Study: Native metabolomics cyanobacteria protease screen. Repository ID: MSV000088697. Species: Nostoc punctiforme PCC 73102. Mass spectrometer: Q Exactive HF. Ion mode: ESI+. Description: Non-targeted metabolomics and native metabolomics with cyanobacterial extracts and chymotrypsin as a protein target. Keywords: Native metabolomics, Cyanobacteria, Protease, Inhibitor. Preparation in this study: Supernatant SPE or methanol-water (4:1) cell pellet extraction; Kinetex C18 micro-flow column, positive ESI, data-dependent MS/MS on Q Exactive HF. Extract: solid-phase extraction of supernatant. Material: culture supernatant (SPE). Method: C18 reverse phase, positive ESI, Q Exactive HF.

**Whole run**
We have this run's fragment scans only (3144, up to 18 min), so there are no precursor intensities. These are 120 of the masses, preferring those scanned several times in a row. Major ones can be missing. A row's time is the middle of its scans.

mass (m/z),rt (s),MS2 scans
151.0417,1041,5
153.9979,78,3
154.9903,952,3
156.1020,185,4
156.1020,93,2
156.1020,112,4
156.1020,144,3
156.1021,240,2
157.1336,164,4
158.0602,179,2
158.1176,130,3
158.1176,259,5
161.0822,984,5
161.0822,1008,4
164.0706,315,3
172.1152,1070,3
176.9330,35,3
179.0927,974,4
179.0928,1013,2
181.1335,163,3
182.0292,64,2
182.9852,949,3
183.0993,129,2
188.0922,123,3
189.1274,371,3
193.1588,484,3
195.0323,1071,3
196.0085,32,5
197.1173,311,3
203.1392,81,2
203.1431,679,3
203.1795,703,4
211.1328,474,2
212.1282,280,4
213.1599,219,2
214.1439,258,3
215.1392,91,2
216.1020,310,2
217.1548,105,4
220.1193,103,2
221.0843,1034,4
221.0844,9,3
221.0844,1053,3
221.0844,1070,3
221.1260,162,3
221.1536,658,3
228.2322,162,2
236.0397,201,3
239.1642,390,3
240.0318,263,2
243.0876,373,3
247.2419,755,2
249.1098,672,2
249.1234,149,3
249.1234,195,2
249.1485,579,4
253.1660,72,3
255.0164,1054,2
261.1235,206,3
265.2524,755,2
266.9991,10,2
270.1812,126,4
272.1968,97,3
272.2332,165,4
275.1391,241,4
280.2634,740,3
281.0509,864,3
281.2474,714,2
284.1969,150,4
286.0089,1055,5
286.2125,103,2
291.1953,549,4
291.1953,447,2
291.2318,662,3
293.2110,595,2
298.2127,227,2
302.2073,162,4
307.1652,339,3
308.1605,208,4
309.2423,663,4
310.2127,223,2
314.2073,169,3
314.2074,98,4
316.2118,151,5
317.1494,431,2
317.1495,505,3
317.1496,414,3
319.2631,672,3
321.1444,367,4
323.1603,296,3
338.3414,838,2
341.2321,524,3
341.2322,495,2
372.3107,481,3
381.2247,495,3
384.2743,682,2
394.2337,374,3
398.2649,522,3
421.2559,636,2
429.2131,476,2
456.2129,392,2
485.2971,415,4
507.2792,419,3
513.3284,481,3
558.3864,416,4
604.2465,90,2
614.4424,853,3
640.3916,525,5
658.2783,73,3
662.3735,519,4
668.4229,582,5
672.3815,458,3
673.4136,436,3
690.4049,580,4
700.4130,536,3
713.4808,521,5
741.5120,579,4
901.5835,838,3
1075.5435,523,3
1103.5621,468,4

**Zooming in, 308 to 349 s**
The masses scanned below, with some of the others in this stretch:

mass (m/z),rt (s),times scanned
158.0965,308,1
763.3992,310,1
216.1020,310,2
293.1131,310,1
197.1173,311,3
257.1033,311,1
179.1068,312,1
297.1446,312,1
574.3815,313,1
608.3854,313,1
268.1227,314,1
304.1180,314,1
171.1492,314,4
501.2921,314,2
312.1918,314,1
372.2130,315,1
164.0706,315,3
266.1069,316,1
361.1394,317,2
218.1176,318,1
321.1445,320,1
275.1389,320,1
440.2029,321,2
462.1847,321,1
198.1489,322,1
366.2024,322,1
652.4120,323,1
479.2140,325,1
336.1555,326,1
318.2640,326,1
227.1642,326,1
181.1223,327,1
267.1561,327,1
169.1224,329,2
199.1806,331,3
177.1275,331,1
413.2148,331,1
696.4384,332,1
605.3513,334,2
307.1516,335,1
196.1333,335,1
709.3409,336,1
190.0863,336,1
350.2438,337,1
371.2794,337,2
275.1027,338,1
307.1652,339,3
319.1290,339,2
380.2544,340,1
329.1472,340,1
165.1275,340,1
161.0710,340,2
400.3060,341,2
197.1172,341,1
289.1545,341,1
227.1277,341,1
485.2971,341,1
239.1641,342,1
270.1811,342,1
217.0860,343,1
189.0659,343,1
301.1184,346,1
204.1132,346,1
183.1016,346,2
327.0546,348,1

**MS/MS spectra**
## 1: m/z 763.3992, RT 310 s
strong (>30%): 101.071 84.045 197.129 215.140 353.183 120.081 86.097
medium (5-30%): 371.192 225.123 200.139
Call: By mass alone: 120.081 C8H10N+, 101.071 C4H9N2O+, 86.097 C5H12N+, 84.045 C4H6NO+. Often a marker: 120.081 (phenylalanine immonium), 86.097 (leucine or isoleucine immonium), 84.045 (glutamate or glutamine fragment); isomers are possible.

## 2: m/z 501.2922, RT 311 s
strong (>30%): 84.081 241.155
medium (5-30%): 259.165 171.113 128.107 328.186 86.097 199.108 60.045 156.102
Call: By mass alone: 171.113 C8H15N2O2+, 156.102 C8H14NO2+, 128.107 C7H14NO+, 86.097 C5H12N+, 84.081 C5H10N+. Often a marker: 84.081 (lysine or pipecolate immonium); isomers are possible. Tentative formulas, best first: C23H41N4O8+ 0.10.

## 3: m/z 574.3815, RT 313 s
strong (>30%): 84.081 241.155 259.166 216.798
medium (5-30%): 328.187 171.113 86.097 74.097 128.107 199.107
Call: By mass alone: 171.113 C8H15N2O2+, 86.097 C5H12N+, 84.081 C5H10N+, 74.097 C4H12N+. Often a marker: 86.097 (leucine or isoleucine immonium), 84.081 (lysine or pipecolate immonium); isomers are possible. Tentative formulas, best first: C27H52N5O8+ 0.11.

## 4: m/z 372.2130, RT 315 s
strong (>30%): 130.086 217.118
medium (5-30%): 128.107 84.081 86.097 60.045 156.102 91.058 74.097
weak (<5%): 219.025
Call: Tentative composition C17H30N3O6+.
Peak assignments: 60.045 C2H6NO+; 74.097 C4H12N+; 84.081 C5H10N+; 86.097 C5H12N+; 128.107 C7H14NO+; 130.086 C6H12NO2+; 156.102 C8H14NO2+; 217.118 C9H17N2O4+ loss of C8H13NO2

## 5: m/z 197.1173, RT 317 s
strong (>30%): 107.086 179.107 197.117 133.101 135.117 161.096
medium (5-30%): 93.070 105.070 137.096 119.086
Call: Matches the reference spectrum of Loliolide. Formula C11H16O3, ion [M+H]+, structure CC1(C)CC(O)CC2(C)OC(=O)C=C12.
Peak assignments: 93.070 C7H9+ loss of C4H8O3; 105.070 C8H9+ loss of C3H8O3; 107.086 C8H11+ loss of C3H6O3; 119.086 C9H11+ loss of C2H6O3; 133.101 C10H13+ loss of CH2O2 + H2O; 135.117 C10H15+ loss of CH2O3; 137.096 C9H13O+ loss of C2H4O2; 161.096 C11H13O+ loss of 2 H2O; 179.107 C11H15O2+ loss of H2O; 197.117 C11H17O3+ precursor

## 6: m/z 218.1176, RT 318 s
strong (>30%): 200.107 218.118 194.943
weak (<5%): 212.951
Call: Ion C13H16NO2+, likely [M+H]+ of C13H15NO2; structure open.
Possible structures for C13H15NO2 [M+H]+ (probability): 46% 4-(1H-indol-3-yl)-3-methylbutanoic acid, CC(CC(=O)O)Cc1c[nH]c2ccccc12; 12% 3-hydroxy-5-(1H-indol-3-yl)pentan-2-one, CC(=O)C(O)CCc1c[nH]c2ccccc12; 4% CCC(=O)C(O)Cc1c[nH]c2ccccc12 (in silico); 3% 1-hydroxy-1-(1H-indol-3-yl)-3-methylbutan-2-one, CC(C)C(=O)C(O)c1c[nH]c2ccccc12; 35% something else
Peak assignments: 200.107 C13H14NO+ loss of H2O; 218.118 C13H16NO2+ precursor

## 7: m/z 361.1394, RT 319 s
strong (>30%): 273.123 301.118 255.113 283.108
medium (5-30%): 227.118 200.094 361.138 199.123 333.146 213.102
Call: Ion C18H21N2O6+, likely [M+H]+ of C18H20N2O6; structure open.
Possible structures for C18H20N2O6 [M+H]+ (probability): 9% CC1=C(CCC(=O)O)C(=Cc2[nH]c(C=O)c(C)c2CCC(=O)O)NC1=O (in silico); 3% Cc1c(-c2[nH]c(C=O)c(CCC(=O)O)c2C)[nH]c(C=O)c1CCC(=O)O (in silico); 3% Cc1c(C=O)[nH]c(-c2[nH]c(C=O)c(C)c2CCC(=O)O)c1CCC(=O)O (in silico); 85% something else
Peak assignments: 199.123 C13H15N2+ loss of C5H6O6; 200.094 C12H12N2O+•; 213.102 C13H13N2O+ loss of C5H8O5; 227.118 C14H15N2O+ loss of C4H6O5; 255.113 C15H15N2O2+ loss of C3H6O4; 273.123 C15H17N2O3+ loss of C3H4O3; 283.108 C16H15N2O3+ loss of C2H6O3; 301.118 C16H17N2O4+ loss of C2H4O2; 333.146 C17H21N2O5+ loss of CO; 361.138 C18H21N2O6+ precursor

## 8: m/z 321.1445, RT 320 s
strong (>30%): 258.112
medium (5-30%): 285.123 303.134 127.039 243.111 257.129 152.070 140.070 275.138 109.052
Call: Ion formula C16H21N2O5+; adduct and structure open.
Peak assignments: 109.052 C6H7NO+•; 127.039 C6H7O3+ loss of C10H14N2O2; 140.070 C7H10NO2+ loss of C9H11NO3; 152.070 C8H10NO2+ loss of C8H11NO3; 243.111 C11H17NO5+•; 257.129 C15H17N2O2+ loss of CH2O2 + H2O; 258.112 C15H16NO3+ loss of CH5NO2; 285.123 C16H17N2O3+ loss of 2 H2O; 303.134 C16H19N2O4+ loss of H2O

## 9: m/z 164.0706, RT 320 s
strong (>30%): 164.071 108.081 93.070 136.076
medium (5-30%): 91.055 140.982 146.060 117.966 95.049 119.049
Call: Ion formula C9H10NO2+; adduct and structure open.
Peak assignments: 91.055 C7H7+ loss of C2H3NO2; 93.070 C7H9+ loss of C2HNO2; 95.049 C6H7O+ loss of C3H3NO; 108.081 C7H10N+ loss of C2O2; 119.049 C8H7O+ loss of CH3NO; 136.076 C8H10NO+ loss of CO; 146.060 C9H8NO+ loss of H2O; 164.071 C9H10NO2+ precursor

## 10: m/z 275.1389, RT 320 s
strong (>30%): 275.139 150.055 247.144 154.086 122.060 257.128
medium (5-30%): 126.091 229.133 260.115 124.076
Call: Ion C15H19N2O3+, likely [M+H]+ of C15H18N2O3; structure open.
Peak assignments: 122.060 C7H8NO+ loss of C8H11NO2; 124.076 C7H10NO+ loss of C8H9NO2; 126.091 C7H12NO+ loss of C8H7NO2; 150.055 C8H8NO2+ loss of C7H11NO; 154.086 C8H12NO2+ loss of C7H7NO; 229.133 C14H17N2O+ loss of CH2O2; 247.144 C14H19N2O2+ loss of CO; 275.139 C15H19N2O3+ precursor

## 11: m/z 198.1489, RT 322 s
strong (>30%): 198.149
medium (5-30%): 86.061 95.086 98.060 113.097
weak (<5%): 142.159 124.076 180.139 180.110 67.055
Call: Ion formula C11H20NO2+; adduct and structure open.
Peak assignments: 67.055 C5H7+ loss of C6H13NO2; 86.061 C4H8NO+ loss of C7H12O; 95.086 C7H11+ loss of C4H9NO2; 98.060 C5H8NO+ loss of C6H12O; 113.097 C7H13O+ loss of C4H7NO; 124.076 C7H10NO+ loss of C4H10O; 142.159 C9H20N+ loss of C2O2; 180.139 C11H18NO+ loss of H2O; 198.149 C11H20NO2+ precursor

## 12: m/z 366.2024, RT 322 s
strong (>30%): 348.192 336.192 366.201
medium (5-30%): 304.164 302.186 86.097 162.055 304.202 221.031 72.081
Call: Ion C18H28N3O5+, likely [M+H]+ of C18H27N3O5; structure open.
Peak assignments: 72.081 C4H10N+; 86.097 C5H12N+; 162.055 C9H8NO2+; 221.031 C10H7NO5+•; 302.186 C17H24N3O2+ loss of CH2O2 + H2O; 304.202 C17H26N3O2+ loss of CH2O3; 336.192 C17H26N3O4+ loss of CH2O; 348.192 C18H26N3O4+ loss of H2O; 366.201 C18H28N3O5+ precursor

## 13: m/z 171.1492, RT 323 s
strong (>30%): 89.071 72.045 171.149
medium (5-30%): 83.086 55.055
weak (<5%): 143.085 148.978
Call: Ion C9H19N2O+, likely [M+H]+ of C9H18N2O; structure open.
Possible structures for C9H18N2O [M+H]+ (probability): 28% 3-Cyclohexyl-1,1-dimethylurea, CN(C)C(=O)NC1CCCCC1; 72% something else
Peak assignments: 55.055 C4H7+ loss of C5H12N2O; 72.045 C3H6NO+ loss of C6H13N; 83.086 C6H11+ loss of C3H8N2O; 89.071 C3H9N2O+ loss of C6H10; 171.149 C9H19N2O+ precursor

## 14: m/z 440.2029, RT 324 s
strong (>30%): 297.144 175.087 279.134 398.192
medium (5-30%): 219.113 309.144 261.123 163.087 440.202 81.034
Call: Tentative composition C20H30N3O8+.
Peak assignments: 81.034 C5H5O+; 163.087 C9H11N2O+; 175.087 C10H11N2O+; 219.113 C12H15N2O2+; 261.123 C14H17N2O3+ loss of C6H13NO5; 279.134 C14H19N2O4+ loss of C6H11NO4; 297.144 C14H21N2O5+ loss of C6H9NO3; 309.144 C15H21N2O5+ loss of C5H9NO3; 440.202 C20H30N3O8+ precursor

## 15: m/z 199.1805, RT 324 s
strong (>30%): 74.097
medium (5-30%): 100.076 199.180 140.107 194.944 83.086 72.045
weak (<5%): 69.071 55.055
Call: Ion C11H23N2O+, likely [M+H]+ of C11H22N2O; structure open.
Possible structures for C11H22N2O [M+H]+ (probability): 20% 3-cyclohexyl-1,1-diethylurea, CCN(CC)C(=O)NC1CCCCC1; 80% something else
Peak assignments: 72.045 C3H6NO+ loss of C8H17N; 74.097 C4H12N+ loss of C7H11NO; 83.086 C6H11+ loss of C5H12N2O; 100.076 C5H10NO+ loss of C6H13N; 140.107 C8H14NO+ loss of C3H9N; 199.180 C11H23N2O+ precursor

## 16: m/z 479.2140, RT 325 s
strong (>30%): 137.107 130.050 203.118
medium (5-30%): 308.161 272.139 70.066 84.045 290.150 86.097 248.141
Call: By mass alone: 137.107 C8H13N2+, 130.050 C5H8NO3+, 86.097 C5H12N+, 84.045 C4H6NO+, 70.066 C4H8N+. Tentative formulas, best first: C22H31N4O8+ 0.11.

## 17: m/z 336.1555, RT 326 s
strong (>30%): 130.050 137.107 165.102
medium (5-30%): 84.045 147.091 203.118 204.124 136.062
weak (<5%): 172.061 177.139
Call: Ion C16H22N3O5+, likely [M+H]+ of C16H21N3O5; structure open.
Peak assignments: 84.045 C4H6NO+; 130.050 C5H8NO3+; 137.107 C8H13N2+ loss of C8H9NO5; 147.091 C9H11N2+ loss of C7H11NO5; 165.102 C9H13N2O+ loss of C7H9NO4; 172.061 C7H10NO4+ loss of C9H12N2O; 177.139 C11H17N2+ loss of C5H5NO5; 203.118 C12H15N2O+ loss of C4H7NO4; 204.124 C9H18NO4+ loss of C7H4N2O

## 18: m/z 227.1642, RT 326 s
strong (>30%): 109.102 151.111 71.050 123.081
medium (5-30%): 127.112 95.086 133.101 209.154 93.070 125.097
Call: Mass differences fit H2O to 209.154. By mass alone: 127.112 C8H15O+, 125.097 C8H13O+, 123.081 C8H11O+, 109.102 C8H13+, 95.086 C7H11+, 93.070 C7H9+.

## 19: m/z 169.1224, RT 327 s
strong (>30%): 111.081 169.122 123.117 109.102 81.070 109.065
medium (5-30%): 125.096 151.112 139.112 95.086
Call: Ion C10H17O2+, likely [M+H]+ of C10H16O2; structure open.
Peak assignments: 81.070 C6H9+ loss of C4H8O2; 95.086 C7H11+ loss of C3H6O2; 109.065 C7H9O+ loss of C3H8O; 109.102 C8H13+ loss of C2H4O2; 111.081 C7H11O+ loss of C3H6O; 123.117 C9H15+ loss of CH2O2; 125.096 C8H13O+ loss of C2H4O; 139.112 C9H15O+ loss of CH2O; 151.112 C10H15O+ loss of H2O; 169.122 C10H17O2+ precursor

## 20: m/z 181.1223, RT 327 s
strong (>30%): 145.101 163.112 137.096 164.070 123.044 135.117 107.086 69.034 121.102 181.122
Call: Ion formula C11H17O2+; adduct and structure open.
Peak assignments: 69.034 C4H5O+ loss of C7H12O; 107.086 C8H11+ loss of C3H6O2; 121.102 C9H13+ loss of C2H4O2; 123.044 C7H7O2+ loss of C4H10; 135.117 C10H15+ loss of CH2O2; 137.096 C9H13O+ loss of C2H4O; 145.101 C11H13+ loss of 2 H2O; 163.112 C11H15O+ loss of H2O; 181.122 C11H17O2+ precursor

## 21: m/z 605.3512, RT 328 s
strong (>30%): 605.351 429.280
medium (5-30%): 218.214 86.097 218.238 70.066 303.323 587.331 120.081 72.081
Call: By mass alone: 120.081 C8H10N+, 86.097 C5H12N+, 72.081 C4H10N+. Often a marker: 120.081 (phenylalanine immonium), 86.097 (leucine or isoleucine immonium); isomers are possible.

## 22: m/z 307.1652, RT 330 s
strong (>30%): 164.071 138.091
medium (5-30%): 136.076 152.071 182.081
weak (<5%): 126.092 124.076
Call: Ion formula C16H23N2O4+; adduct and structure open.
Peak assignments: 126.092 C7H12NO+ loss of C9H11NO3; 136.076 C8H10NO+ loss of C8H13NO3; 138.091 C8H12NO+ loss of C8H11NO3; 152.071 C8H10NO2+ loss of C8H13NO2; 164.071 C9H10NO2+ loss of C7H13NO2; 182.081 C9H12NO3+ loss of C7H11NO

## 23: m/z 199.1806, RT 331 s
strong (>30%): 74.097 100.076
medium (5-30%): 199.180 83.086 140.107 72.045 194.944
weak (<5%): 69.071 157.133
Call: Ion C11H23N2O+, likely [M+H]+ of C11H22N2O; structure open. Likely class: Organic carbonic acids and derivatives.
Possible structures for C11H22N2O [M+H]+ (probability): 20% 3-cyclohexyl-1,1-diethylurea, CCN(CC)C(=O)NC1CCCCC1; 80% something else
Peak assignments: 72.045 C3H6NO+ loss of C8H17N; 74.097 C4H12N+ loss of C7H11NO; 83.086 C6H11+ loss of C5H12N2O; 100.076 C5H10NO+ loss of C6H13N; 140.107 C8H14NO+ loss of C3H9N; 199.180 C11H23N2O+ precursor

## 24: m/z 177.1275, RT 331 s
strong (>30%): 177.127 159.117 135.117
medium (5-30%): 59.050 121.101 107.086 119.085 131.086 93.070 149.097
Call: Ion formula C12H17O+; adduct and structure open.
Peak assignments: 59.050 C3H7O+ loss of C9H10; 93.070 C7H9+ loss of C5H8O; 107.086 C8H11+ loss of C4H6O; 119.085 C9H11+ loss of C3H6O; 121.101 C9H13+ loss of C3H4O; 131.086 C10H11+ loss of C2H6O; 135.117 C10H15+ loss of C2H2O; 149.097 C10H13O+ loss of C2H4; 159.117 C12H15+ loss of H2O; 177.127 C12H17O+ precursor

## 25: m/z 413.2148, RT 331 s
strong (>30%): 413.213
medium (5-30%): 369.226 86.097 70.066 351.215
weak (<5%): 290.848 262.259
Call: Mass differences fit CO2 to 369.226. By mass alone: 86.097 C5H12N+, 70.066 C4H8N+. Often a marker: 86.097 (leucine or isoleucine immonium), 70.066 (proline immonium); isomers are possible.

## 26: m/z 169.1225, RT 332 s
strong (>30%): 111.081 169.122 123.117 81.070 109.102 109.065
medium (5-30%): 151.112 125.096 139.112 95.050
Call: Ion formula C10H17O2+; adduct and structure open.
Peak assignments: 81.070 C6H9+ loss of C4H8O2; 95.050 C6H7O+ loss of C4H10O; 109.065 C7H9O+ loss of C3H8O; 109.102 C8H13+ loss of C2H4O2; 111.081 C7H11O+ loss of C3H6O; 123.117 C9H15+ loss of CH2O2; 125.096 C8H13O+ loss of C2H4O; 139.112 C9H15O+ loss of CH2O; 151.112 C10H15O+ loss of H2O; 169.122 C10H17O2+ precursor

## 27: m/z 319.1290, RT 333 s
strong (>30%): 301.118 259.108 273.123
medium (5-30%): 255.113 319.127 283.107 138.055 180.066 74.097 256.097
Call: Ion C16H19N2O5+, likely [M+H]+ of C16H18N2O5; structure open.
Peak assignments: 74.097 C4H12N+; 138.055 C7H8NO2+ loss of C9H11NO3; 180.066 C9H10NO3+ loss of C7H9NO2; 255.113 C15H15N2O2+ loss of CH2O2 + H2O; 256.097 C15H14NO3+ loss of CH5NO2; 259.108 C14H15N2O3+ loss of C2H4O2; 273.123 C15H17N2O3+ loss of CH2O2; 283.107 C16H15N2O3+ loss of 2 H2O; 301.118 C16H17N2O4+ loss of H2O; 319.127 C16H19N2O5+ precursor

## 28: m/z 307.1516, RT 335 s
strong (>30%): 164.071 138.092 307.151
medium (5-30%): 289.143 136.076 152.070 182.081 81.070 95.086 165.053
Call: Tentative composition C15H24NaO5+. This spectrum alone may not be enough to confirm it. Much of the strong signal is not assigned to this ion.

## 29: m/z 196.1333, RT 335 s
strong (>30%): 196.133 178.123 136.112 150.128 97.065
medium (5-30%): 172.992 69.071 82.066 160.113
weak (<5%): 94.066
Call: Ion formula C11H18NO2+; adduct and structure open.
Peak assignments: 69.071 C5H9+ loss of C6H9NO2; 82.066 C5H8N+ loss of C6H10O2; 94.066 C6H8N+ loss of C5H10O2; 97.065 C6H9O+ loss of C5H9NO; 136.112 C9H14N+ loss of C2H4O2; 150.128 C10H16N+ loss of CH2O2; 160.113 C11H14N+ loss of 2 H2O; 178.123 C11H16NO+ loss of H2O; 196.133 C11H18NO2+ precursor

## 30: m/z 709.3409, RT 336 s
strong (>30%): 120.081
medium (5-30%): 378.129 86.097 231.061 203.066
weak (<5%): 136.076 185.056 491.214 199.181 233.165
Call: By mass alone: 120.081 C8H10N+, 86.097 C5H12N+. Often a marker: 120.081 (phenylalanine immonium), 86.097 (leucine or isoleucine immonium); isomers are possible.

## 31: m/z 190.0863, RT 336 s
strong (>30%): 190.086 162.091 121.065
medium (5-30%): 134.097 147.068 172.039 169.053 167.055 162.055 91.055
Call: Ion formula C11H12NO2+; adduct and structure open.
Peak assignments: 91.055 C7H7+ loss of C4H5NO2; 121.065 C8H9O+ loss of C3H3NO; 134.097 C9H12N+ loss of C2O2; 147.068 C9H9NO+•; 162.055 C9H8NO2+ loss of C2H4; 162.091 C10H12NO+ loss of CO; 190.086 C11H12NO2+ precursor

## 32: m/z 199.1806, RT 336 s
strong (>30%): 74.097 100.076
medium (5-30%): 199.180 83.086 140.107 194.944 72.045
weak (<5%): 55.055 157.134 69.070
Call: Ion C11H23N2O+, likely [M+H]+ of C11H22N2O; structure open.
Possible structures for C11H22N2O [M+H]+ (probability): 20% 3-cyclohexyl-1,1-diethylurea, CCN(CC)C(=O)NC1CCCCC1; 80% something else
Peak assignments: 72.045 C3H6NO+ loss of C8H17N; 74.097 C4H12N+ loss of C7H11NO; 83.086 C6H11+ loss of C5H12N2O; 100.076 C5H10NO+ loss of C6H13N; 140.107 C8H14NO+ loss of C3H9N; 199.180 C11H23N2O+ precursor

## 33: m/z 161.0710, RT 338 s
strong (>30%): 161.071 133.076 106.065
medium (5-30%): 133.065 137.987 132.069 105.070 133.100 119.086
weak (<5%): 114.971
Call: Ion C9H9N2O+, likely [M+H]+ of C9H8N2O; structure open.
Possible structures for C9H8N2O [M+H]+ (probability): 19% N-(1H-indol-3-yl)formamide, O=CNc1c[nH]c2ccccc12; 4% 4-(1,3-oxazol-5-yl)aniline, Nc1ccc(-c2cnco2)cc1; 77% something else
Peak assignments: 105.070 C8H9+ loss of CN2O; 106.065 C7H8N+ loss of C2HNO; 132.069 C8H8N2+•; 133.076 C8H9N2+ loss of CO; 161.071 C9H9N2O+ precursor

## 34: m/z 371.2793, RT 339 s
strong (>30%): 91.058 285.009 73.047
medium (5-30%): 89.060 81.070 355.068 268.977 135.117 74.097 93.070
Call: By mass alone: 135.117 C10H15+, 93.070 C7H9+, 89.060 C4H9O2+, 81.070 C6H9+, 74.097 C4H12N+. Often a marker: 89.060 (polyethylene glycol unit); isomers are possible.

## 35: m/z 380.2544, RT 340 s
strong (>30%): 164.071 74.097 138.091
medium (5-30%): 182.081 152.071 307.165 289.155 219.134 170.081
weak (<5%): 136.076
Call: Tentative composition C20H34N3O4+.
Possible structures for C20H33N3O4 [M+H]+ (probability): 22% Celiprolol, CCN(CC)C(=O)Nc1ccc(OCC(O)CNC(C)(C)C)c(C(C)=O)c1; 78% something else
Peak assignments: 74.097 C4H12N+; 136.076 C8H10NO+; 138.091 C8H12NO+; 152.071 C8H10NO2+; 164.071 C9H10NO2+; 170.081 C8H12NO3+; 182.081 C9H12NO3+ loss of C11H22N2O; 219.134 C9H19N2O4+ loss of C11H15N

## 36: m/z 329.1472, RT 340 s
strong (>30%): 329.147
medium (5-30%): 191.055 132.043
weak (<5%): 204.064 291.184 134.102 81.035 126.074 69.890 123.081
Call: Ion C16H22N2NaO4+, likely [M+Na]+ of C16H22N2O4; structure open.
Peak assignments: 81.035 C5H5O+; 123.081 C8H11O+; 132.043 C6H7NNaO+ loss of C10H15NO3; 191.055 C8H10NNaO3+•; 204.064 C9H11NNaO3+ loss of C7H11NO; 329.147 C16H22N2NaO4+ precursor

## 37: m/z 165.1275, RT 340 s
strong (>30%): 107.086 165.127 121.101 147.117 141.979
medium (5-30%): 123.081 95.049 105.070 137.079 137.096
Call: Ion C11H17O+, likely [M+H]+ of C11H16O; structure open.
Possible structures for C11H16O [M+H]+ (probability): 10% bicyclo[5.3.1]undec-7-en-2-one, O=C1CCCCC2=CCCC1C2; 90% something else
Peak assignments: 95.049 C6H7O+ loss of C5H10; 105.070 C8H9+ loss of C3H8O; 107.086 C8H11+ loss of C3H6O; 121.101 C9H13+ loss of C2H4O; 123.081 C8H11O+ loss of C3H6; 137.096 C9H13O+ loss of C2H4; 147.117 C11H15+ loss of H2O; 165.127 C11H17O+ precursor

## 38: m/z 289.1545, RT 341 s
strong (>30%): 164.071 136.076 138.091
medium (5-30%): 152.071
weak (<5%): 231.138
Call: Ion formula C16H21N2O3+; adduct and structure open.
Peak assignments: 136.076 C8H10NO+ loss of C8H11NO2; 138.091 C8H12NO+ loss of C8H9NO2; 152.071 C8H10NO2+ loss of C8H11NO; 164.071 C9H10NO2+ loss of C7H11NO

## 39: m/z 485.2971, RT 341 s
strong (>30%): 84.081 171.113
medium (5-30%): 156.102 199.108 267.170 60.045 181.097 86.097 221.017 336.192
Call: By mass alone: 171.113 C8H15N2O2+, 156.102 C8H14NO2+, 86.097 C5H12N+, 84.081 C5H10N+. Often a marker: 84.081 (lysine or pipecolate immonium); isomers are possible.

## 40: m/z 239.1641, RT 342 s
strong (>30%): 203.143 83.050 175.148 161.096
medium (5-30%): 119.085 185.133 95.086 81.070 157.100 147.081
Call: Ion formula C14H23O3+; adduct and structure open.
Peak assignments: 81.070 C6H9+ loss of C8H14O3; 83.050 C5H7O+ loss of C9H16O2; 95.086 C7H11+ loss of C7H12O3; 119.085 C9H11+ loss of C5H12O3; 161.096 C11H13O+; 175.148 C13H19+ loss of CH2O2 + H2O; 185.133 C14H17+ loss of 3 H2O; 203.143 C14H19O+ loss of 2 H2O

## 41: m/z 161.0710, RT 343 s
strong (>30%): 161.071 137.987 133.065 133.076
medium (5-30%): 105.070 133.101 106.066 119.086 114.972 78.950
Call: Ion formula C9H9N2O+; adduct and structure open. May be an in-source fragment.

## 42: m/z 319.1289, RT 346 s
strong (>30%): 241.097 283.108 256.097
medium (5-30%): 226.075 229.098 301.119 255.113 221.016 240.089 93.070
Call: Ion C16H19N2O5+, likely [M+H]+ of C16H18N2O5; structure open.
Possible structures for C16H18N2O5 [M+H]+ (probability): 19% C=CC1=C(C)C(=O)NC1(O)C=C1NC(=O)C(CCC(=O)O)=C1C; 8% C=CC1=C(C)C(=O)NC1=CC1(O)NC(=O)C(CCC(=O)O)=C1C; 6% C=CC1=C(C)C(O)(C=C2NC(=O)C(CCC(=O)O)=C2C)NC1=O; 67% something else
Peak assignments: 93.070 C7H9+; 226.075 C13H10N2O2+•; 229.098 C13H13N2O2+ loss of C3H6O3; 241.097 C14H13N2O2+ loss of C2H6O3; 255.113 C15H15N2O2+ loss of CH2O2 + H2O; 256.097 C15H14NO3+ loss of CH5NO2; 283.108 C16H15N2O3+ loss of 2 H2O; 301.119 C16H17N2O4+ loss of H2O

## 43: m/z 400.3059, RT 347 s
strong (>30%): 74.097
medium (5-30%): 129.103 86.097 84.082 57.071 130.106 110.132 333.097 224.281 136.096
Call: Tentative composition C22H42NO5+.
Peak assignments: 57.071 C4H9+; 74.097 C4H12N+; 84.082 C5H10N+; 86.097 C5H12N+

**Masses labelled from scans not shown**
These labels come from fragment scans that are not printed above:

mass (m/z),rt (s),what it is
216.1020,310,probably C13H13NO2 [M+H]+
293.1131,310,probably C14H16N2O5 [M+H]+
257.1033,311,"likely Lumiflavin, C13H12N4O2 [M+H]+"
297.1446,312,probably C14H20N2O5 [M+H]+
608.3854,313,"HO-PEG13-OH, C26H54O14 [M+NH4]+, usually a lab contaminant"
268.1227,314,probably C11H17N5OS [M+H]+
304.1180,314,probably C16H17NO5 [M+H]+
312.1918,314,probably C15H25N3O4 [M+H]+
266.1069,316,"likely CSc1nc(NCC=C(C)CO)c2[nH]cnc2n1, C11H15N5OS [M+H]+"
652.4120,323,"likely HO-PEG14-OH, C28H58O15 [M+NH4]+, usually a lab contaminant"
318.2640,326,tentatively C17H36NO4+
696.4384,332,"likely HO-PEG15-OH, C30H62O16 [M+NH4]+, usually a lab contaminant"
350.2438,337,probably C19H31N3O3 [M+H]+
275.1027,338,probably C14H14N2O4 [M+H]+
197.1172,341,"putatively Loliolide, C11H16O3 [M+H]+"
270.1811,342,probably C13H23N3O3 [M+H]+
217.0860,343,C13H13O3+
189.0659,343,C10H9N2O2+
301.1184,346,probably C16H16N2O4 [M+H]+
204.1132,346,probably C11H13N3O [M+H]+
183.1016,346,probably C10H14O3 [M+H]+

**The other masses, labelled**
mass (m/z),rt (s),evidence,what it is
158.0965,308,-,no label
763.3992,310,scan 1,no label
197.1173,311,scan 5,"putatively Loliolide, C11H16O3 [M+H]+"
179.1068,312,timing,probably [M+H-H2O]+ of the molecule that gives 197.1173 (putatively Loliolide)
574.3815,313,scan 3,no label
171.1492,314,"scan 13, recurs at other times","probably C9H18N2O [M+H]+ (perhaps background, or a peak's tail)"
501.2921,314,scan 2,no label
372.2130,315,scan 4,tentatively C17H30N3O6+
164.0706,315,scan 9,C9H10NO2+
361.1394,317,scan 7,probably C18H20N2O6 [M+H]+
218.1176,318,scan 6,probably C13H15NO2 [M+H]+
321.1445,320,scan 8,C16H21N2O5+
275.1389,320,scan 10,probably C15H18N2O3 [M+H]+
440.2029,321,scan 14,tentatively C20H30N3O8+
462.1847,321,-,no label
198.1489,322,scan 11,C11H20NO2+
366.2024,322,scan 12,probably C18H27N3O5 [M+H]+
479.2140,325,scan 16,no label
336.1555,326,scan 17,probably C16H21N3O5 [M+H]+
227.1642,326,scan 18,no label
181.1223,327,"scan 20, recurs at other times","C11H17O2+ (perhaps background, or a peak's tail)"
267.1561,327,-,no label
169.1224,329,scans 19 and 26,probably C10H16O2 [M+H]+
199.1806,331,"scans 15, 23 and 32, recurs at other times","probably C11H22N2O [M+H]+ (perhaps background, or a peak's tail)"
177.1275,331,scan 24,C12H17O+
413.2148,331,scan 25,no label
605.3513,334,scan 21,no label
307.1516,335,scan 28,tentatively C15H24NaO5+ (the spectrum may be mixed)
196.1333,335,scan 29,C11H18NO2+
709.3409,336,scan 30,no label
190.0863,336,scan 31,C11H12NO2+
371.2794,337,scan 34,no label
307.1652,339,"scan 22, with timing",probably [M+H]+ of the molecule that gives 329.1472 (C16H22N2O4)
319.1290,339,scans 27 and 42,probably C16H18N2O5 [M+H]+
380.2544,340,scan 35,tentatively C20H34N3O4+
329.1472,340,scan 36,probably C16H22N2O4 [M+Na]+
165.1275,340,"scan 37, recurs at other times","probably C11H16O [M+H]+ (perhaps background, or a peak's tail)"
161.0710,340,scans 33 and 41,probably C9H8N2O [M+H]+
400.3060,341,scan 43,tentatively C22H42NO5+
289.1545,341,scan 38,C16H21N2O3+
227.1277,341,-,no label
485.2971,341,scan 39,no label
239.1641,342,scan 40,C14H23O3+
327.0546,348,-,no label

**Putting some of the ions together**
- At 311 s, 2 masses probably come from one molecule, putatively Loliolide (C11H16O3): 197.1173 [M+H]+ and 179.1068 [M+H-H2O]+.
- At 340 s, 2 masses probably come from one molecule, C16H22N2O4: 329.1472 [M+Na]+ and 307.1652 [M+H]+.